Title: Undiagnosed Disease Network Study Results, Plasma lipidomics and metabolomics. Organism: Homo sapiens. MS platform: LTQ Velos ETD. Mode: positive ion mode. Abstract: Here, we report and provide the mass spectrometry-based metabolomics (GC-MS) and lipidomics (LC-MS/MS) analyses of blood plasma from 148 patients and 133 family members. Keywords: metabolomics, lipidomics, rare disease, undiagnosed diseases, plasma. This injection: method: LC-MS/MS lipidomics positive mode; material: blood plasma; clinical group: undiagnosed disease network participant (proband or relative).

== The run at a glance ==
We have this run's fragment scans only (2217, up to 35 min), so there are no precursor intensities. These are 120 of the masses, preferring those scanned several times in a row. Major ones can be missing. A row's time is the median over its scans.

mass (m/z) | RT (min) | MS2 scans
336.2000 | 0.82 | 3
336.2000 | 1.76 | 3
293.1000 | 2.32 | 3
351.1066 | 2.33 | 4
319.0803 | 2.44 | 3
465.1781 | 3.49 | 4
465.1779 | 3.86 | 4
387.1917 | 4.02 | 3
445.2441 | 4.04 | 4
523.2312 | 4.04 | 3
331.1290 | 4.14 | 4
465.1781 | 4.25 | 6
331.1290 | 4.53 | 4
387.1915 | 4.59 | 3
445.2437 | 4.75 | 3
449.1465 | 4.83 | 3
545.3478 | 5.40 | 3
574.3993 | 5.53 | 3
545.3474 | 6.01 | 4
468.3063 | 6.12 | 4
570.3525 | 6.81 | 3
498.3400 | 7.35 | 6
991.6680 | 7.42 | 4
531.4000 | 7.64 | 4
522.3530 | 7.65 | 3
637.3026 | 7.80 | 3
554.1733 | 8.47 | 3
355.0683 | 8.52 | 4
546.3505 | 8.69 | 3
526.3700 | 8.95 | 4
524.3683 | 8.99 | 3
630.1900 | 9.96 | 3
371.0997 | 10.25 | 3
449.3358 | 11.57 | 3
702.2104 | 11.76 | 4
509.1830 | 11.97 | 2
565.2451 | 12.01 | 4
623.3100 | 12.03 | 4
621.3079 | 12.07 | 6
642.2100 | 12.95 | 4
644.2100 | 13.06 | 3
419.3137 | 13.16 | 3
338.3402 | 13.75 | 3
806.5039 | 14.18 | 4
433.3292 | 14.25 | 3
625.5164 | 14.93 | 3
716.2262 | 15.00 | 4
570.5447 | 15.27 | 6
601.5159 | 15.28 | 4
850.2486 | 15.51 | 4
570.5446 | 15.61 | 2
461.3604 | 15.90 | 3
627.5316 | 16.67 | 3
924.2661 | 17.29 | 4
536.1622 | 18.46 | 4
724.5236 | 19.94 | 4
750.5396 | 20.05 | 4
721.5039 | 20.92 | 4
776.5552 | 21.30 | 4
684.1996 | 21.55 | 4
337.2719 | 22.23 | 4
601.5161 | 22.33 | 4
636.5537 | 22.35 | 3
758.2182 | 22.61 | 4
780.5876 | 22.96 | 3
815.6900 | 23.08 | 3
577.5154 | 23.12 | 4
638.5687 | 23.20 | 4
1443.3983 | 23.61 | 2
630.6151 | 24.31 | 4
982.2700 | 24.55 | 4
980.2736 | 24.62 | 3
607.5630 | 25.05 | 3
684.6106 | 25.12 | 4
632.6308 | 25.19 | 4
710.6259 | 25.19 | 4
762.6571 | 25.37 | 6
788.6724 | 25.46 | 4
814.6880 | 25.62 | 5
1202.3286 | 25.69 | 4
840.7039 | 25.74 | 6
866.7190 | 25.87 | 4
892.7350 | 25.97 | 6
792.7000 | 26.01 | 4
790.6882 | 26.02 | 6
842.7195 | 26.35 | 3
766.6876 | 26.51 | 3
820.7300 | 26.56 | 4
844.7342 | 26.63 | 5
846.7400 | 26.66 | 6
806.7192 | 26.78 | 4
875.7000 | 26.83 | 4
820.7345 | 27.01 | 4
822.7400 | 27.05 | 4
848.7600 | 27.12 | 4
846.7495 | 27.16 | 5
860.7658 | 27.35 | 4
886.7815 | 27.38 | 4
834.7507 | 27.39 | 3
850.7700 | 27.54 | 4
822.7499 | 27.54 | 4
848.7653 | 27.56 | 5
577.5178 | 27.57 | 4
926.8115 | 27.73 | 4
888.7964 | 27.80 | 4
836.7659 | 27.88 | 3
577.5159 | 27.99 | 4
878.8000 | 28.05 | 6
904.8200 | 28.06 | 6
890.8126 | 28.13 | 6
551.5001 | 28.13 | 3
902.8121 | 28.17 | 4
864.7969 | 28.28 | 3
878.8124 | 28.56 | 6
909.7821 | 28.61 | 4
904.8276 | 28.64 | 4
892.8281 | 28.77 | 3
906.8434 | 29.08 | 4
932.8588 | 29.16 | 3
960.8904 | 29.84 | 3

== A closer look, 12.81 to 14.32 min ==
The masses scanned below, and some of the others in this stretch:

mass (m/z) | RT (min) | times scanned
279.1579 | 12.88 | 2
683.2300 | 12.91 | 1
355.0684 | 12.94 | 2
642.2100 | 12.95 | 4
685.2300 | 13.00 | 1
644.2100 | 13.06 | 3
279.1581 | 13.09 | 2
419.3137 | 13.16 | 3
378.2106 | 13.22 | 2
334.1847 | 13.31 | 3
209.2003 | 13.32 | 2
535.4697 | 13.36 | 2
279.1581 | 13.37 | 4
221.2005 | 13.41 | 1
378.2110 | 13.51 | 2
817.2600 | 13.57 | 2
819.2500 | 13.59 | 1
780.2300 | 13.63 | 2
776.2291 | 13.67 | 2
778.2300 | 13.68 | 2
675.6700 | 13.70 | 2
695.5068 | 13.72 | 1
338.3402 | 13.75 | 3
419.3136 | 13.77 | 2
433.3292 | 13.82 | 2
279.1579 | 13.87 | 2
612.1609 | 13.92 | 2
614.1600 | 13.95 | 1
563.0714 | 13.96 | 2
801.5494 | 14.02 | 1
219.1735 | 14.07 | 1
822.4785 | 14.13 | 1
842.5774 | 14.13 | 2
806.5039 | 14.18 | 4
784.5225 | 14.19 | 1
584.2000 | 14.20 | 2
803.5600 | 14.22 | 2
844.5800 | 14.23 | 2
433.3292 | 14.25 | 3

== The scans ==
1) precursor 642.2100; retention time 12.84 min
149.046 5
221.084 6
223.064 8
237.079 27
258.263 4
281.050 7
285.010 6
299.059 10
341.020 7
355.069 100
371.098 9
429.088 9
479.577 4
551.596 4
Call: Likely siloxane background ion. (p = 0.95)

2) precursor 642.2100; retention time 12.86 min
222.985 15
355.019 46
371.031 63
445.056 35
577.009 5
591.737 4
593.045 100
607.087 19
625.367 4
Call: Likely siloxane background ion. A better scan would help confirm this. (p = 0.93)

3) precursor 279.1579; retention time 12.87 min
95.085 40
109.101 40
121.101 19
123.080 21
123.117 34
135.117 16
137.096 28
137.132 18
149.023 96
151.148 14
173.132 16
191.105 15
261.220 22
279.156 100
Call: Likely formula C16H22O4 ([M+H]+, ion C16H23O4+). (p = 0.91). Class: Benzene and substituted derivatives.
Peak assignments:
279.156 precursor
173.132 C13H17+
151.148 C11H19+
149.023 C8H5O3+
137.132 C10H17+
137.096 C9H13O+
135.117 C10H15+
123.117 C9H15+
123.080 C8H11O+
121.101 C9H13+
109.101 C8H13+
95.085 C7H11+

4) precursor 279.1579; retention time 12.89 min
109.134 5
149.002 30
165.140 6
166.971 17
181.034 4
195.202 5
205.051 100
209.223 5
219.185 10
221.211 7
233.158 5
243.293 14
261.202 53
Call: Ion formula C16H23O4+; adduct and structure open. A better scan would help confirm this. Much of the strong signal is not assigned to this ion.

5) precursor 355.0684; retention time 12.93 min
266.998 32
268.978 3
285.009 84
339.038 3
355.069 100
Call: Likely siloxane background ion. (p = 0.95)

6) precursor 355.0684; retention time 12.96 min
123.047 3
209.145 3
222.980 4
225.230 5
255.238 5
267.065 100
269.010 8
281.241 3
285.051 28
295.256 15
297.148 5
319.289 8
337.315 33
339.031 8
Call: Likely siloxane background ion. A better scan would help confirm this. (p = 0.93)

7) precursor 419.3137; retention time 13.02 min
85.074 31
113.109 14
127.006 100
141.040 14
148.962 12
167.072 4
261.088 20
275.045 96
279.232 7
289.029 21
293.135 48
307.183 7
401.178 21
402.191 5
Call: Ion formula C26H43O4+; adduct and structure open. A better scan would help confirm this. Much of the strong signal is not assigned to this ion.

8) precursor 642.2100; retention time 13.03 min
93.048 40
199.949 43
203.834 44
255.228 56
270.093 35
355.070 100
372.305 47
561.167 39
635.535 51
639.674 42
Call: Likely siloxane background ion. A better scan would help confirm this. (p = 0.91)

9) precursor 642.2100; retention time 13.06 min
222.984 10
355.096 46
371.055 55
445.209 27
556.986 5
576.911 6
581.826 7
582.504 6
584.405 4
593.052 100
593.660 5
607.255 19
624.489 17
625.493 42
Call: Likely siloxane background ion. A better scan would help confirm this. (p = 0.89)

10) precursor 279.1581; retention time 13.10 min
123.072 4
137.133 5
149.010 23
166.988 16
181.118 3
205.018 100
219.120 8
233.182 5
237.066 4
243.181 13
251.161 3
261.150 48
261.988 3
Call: Ion formula C16H23O4+; adduct and structure open. A better scan would help confirm this. Much of the strong signal is not assigned to this ion.

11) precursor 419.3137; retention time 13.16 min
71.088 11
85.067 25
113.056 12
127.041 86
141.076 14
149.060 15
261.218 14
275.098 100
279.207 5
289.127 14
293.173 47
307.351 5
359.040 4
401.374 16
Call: Ion formula C26H43O4+; adduct and structure open. A better scan would help confirm this. Much of the strong signal is not assigned to this ion.

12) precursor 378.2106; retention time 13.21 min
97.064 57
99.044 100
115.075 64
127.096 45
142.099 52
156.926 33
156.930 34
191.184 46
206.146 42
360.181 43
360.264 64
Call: Ion formula probably C17H32NO8+. A better scan would help confirm this.

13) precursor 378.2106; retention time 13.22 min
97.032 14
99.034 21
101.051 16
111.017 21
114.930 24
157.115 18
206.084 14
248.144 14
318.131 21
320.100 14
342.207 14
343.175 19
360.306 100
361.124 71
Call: Ion formula probably C17H32NO8+. A better scan would help confirm this. Much of the strong signal is not assigned to this ion.

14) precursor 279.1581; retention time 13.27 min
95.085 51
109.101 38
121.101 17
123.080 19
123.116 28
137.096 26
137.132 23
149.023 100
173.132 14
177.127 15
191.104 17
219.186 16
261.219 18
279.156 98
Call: Likely formula C16H22O4 ([M+H]+, ion C16H23O4+). (p = 0.90).
Peak assignments:
279.156 precursor
177.127 C12H17O+
173.132 C13H17+
149.023 C8H5O3+
137.132 C10H17+
137.096 C9H13O+
123.116 C9H15+
123.080 C8H11O+
121.101 C9H13+
109.101 C8H13+
95.085 C7H11+
Possible structures for C16H22O4 [M+H]+ (probability):
Dibutyl phthalate, CCCCOC(=O)c1ccccc1C(=O)OCCCC 20%
Diisobutyl phthalate, CC(C)COC(=O)c1ccccc1C(=O)OCC(C)C 11%
MEHP, CCCCC(CC)COC(=O)c1ccccc1C(=O)O 6%
Octyl hydrogen phthalate, CCCCCCCCOC(=O)c1ccccc1C(=O)O 4%
none of these 59%

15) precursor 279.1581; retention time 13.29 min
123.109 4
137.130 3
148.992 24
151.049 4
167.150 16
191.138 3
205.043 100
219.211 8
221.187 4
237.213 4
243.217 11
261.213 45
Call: Ion formula probably C16H23O4+. A better scan would help confirm this. Much of the strong signal is not assigned to this ion.

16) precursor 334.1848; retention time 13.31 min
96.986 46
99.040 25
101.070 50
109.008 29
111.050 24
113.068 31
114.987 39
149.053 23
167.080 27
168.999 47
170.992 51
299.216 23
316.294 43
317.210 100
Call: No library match. No formula scored well. By mass alone: 101.070 C4H9N2O+.

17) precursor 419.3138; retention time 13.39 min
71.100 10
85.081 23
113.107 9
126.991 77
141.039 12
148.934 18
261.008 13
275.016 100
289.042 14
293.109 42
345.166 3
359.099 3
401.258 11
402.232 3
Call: Ion formula C26H43O4+; adduct and structure open. A better scan would help confirm this. Much of the strong signal is not assigned to this ion.

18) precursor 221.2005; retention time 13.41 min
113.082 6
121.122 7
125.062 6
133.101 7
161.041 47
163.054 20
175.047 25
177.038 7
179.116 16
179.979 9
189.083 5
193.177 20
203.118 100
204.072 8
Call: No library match. No formula scored well. By mass alone: 133.101 C10H13+.

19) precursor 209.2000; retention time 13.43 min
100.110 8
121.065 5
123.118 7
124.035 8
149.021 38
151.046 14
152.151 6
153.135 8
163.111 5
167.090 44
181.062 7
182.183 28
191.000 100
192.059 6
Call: Ion formula probably C13H25N2+. The call may need more than this one scan. Much of the strong signal is not assigned to this ion.

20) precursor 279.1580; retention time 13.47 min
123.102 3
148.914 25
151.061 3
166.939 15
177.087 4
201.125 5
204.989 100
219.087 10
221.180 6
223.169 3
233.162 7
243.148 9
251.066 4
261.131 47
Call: Ion formula C16H23O4+; adduct and structure open. A better scan would help confirm this. Much of the strong signal is not assigned to this ion.

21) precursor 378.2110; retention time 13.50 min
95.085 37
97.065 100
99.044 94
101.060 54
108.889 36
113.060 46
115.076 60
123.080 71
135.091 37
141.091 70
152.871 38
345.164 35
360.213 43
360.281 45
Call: Ion formula probably C17H32NO8+. A better scan would help confirm this. (p = 0.74).
Peak assignments:
141.091 C8H13O2+
123.080 C8H11O+
115.076 C6H11O2+
113.060 C6H9O2+
101.060 C5H9O2+
99.044 C5H7O2+
97.065 C6H9O+
95.085 C7H11+

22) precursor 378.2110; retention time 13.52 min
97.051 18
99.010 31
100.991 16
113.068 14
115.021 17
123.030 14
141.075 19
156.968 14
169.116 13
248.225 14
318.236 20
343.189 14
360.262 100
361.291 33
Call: Ion formula probably C17H32NO8+. A better scan would help confirm this. Much of the strong signal is not assigned to this ion.

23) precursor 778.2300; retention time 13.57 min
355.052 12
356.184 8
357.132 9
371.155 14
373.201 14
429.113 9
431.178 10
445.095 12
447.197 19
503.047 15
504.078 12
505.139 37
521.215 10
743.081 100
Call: Likely siloxane background ion. A better scan would help confirm this. (p = 0.82)

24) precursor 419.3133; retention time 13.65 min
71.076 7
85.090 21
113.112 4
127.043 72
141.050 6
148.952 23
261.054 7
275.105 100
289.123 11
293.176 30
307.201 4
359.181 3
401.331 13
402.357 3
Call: Ion formula C26H43O4+; adduct and structure open. A better scan would help confirm this. Much of the strong signal is not assigned to this ion.

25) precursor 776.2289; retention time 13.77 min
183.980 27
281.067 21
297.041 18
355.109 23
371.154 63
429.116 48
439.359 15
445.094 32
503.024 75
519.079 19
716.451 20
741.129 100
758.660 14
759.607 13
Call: Likely siloxane background ion. A better scan would help confirm this. (p = 0.93)

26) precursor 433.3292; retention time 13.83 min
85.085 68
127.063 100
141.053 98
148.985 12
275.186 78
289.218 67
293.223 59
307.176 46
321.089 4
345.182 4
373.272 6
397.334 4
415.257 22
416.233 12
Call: Ion formula probably C27H45O4+. Much of the strong signal is not assigned to this ion.

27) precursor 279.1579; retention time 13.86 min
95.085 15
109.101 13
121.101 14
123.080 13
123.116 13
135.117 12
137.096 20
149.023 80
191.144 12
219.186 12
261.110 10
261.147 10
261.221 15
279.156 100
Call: Likely formula C16H22O4 ([M+H]+, ion C16H23O4+). (p = 0.86).
Peak assignments:
279.156 precursor
149.023 C8H5O3+
137.096 C9H13O+
135.117 C10H15+
123.116 C9H15+
123.080 C8H11O+
121.101 C9H13+
109.101 C8H13+
95.085 C7H11+
Possible structures for C16H22O4 [M+H]+ (probability):
Dibutyl phthalate, CCCCOC(=O)c1ccccc1C(=O)OCCCC 12%
Octyl hydrogen phthalate, CCCCCCCCOC(=O)c1ccccc1C(=O)O 4%
none of these 84%

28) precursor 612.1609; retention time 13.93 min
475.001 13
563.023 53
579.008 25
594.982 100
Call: Likely siloxane background ion. A better scan would help confirm this. (p = 0.93)

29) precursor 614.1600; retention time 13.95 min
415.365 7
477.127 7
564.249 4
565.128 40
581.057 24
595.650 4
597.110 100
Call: Likely siloxane background ion. A better scan would help confirm this. (p = 0.93)

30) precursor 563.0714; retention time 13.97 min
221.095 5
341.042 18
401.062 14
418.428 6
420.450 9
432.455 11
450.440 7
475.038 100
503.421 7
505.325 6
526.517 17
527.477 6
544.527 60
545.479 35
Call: Likely siloxane background ion. A better scan would help confirm this. (p = 0.93)

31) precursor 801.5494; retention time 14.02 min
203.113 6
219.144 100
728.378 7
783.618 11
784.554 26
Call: Likely formula C48H69N3O6 ([M+NH4]+, ion C48H73N4O6+). (p = 0.75). Class: Benzene and substituted derivatives. Another ion of the same compound would help confirm this.
Peak assignments:
219.144 C8H19N4O3+
203.113 C7H15N4O3+

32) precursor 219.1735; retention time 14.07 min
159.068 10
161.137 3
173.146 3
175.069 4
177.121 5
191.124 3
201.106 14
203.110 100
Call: Ion formula probably C15H23O+. A better scan would help confirm this. Much of the strong signal is not assigned to this ion.

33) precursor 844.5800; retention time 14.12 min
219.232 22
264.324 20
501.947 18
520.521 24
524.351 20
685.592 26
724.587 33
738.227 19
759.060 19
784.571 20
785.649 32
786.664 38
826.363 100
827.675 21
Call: Ion formula probably C49H83NO8P+. A better scan would help confirm this.

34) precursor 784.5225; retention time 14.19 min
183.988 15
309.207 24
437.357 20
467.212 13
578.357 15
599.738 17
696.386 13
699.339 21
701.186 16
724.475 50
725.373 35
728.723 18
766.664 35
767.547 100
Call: Ion formula probably C48H70N3O6+. Another ion of the same compound would help confirm this.

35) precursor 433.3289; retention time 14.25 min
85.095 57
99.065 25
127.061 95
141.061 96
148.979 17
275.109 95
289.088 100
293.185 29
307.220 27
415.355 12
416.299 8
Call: Ion formula probably C27H45O4+. A better scan would help confirm this. Much of the strong signal is not assigned to this ion.

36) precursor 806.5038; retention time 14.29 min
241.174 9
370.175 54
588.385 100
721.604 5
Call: Ion formula probably C48H69N3NaO6+. A better scan would help confirm this.

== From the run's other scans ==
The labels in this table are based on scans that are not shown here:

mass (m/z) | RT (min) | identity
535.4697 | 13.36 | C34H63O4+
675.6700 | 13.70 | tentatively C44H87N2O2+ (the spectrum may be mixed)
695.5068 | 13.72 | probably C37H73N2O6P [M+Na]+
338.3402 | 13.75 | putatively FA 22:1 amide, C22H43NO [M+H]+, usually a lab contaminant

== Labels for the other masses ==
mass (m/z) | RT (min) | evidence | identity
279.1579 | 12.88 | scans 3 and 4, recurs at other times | probably C16H22O4 [M+H]+ (perhaps background, or a peak's tail)
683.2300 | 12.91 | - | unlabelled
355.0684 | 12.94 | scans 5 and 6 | probably a siloxane background ion
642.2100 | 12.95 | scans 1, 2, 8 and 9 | probably a siloxane background ion
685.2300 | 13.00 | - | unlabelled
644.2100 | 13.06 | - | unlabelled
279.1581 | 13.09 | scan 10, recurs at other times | probably C16H23O4+ (the spectrum may be mixed) (perhaps background, or a peak's tail)
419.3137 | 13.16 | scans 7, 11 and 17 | probably C26H43O4+ (the spectrum may be mixed)
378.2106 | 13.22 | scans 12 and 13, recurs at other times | tentatively C17H32NO8+ (perhaps background, or a peak's tail)
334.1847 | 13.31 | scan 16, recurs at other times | unlabelled (perhaps background, or a peak's tail)
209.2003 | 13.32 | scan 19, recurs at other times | tentatively C13H25N2+ (the spectrum may be mixed) (perhaps background, or a peak's tail)
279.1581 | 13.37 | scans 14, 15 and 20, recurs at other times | probably C16H22O4 [M+H]+ (perhaps background, or a peak's tail)
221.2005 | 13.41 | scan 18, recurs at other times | unlabelled (perhaps background, or a peak's tail)
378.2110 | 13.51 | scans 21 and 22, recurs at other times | tentatively C17H32NO8+ (perhaps background, or a peak's tail)
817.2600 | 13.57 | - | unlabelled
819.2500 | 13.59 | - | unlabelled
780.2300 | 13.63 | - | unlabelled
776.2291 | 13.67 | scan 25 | probably a siloxane background ion
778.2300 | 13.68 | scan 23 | probably a siloxane background ion
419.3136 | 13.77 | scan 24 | probably C26H43O4+ (the spectrum may be mixed)
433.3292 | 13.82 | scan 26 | tentatively C27H45O4+ (the spectrum may be mixed)
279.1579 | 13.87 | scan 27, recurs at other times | probably C16H22O4 [M+H]+ (perhaps background, or a peak's tail)
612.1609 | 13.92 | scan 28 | probably a siloxane background ion
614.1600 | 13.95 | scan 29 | probably a siloxane background ion
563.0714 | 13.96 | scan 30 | probably a siloxane background ion
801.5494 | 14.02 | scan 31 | probably C48H69N3O6 [M+NH4]+
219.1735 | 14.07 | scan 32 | tentatively C15H23O+ (the spectrum may be mixed)
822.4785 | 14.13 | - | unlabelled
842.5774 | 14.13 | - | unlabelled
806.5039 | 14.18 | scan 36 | tentatively C48H69N3NaO6+
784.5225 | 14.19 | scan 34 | tentatively C48H70N3O6+
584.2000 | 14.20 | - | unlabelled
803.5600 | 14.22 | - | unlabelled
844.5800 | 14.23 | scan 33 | tentatively C49H83NO8P+
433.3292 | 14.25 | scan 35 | tentatively C27H45O4+ (the spectrum may be mixed)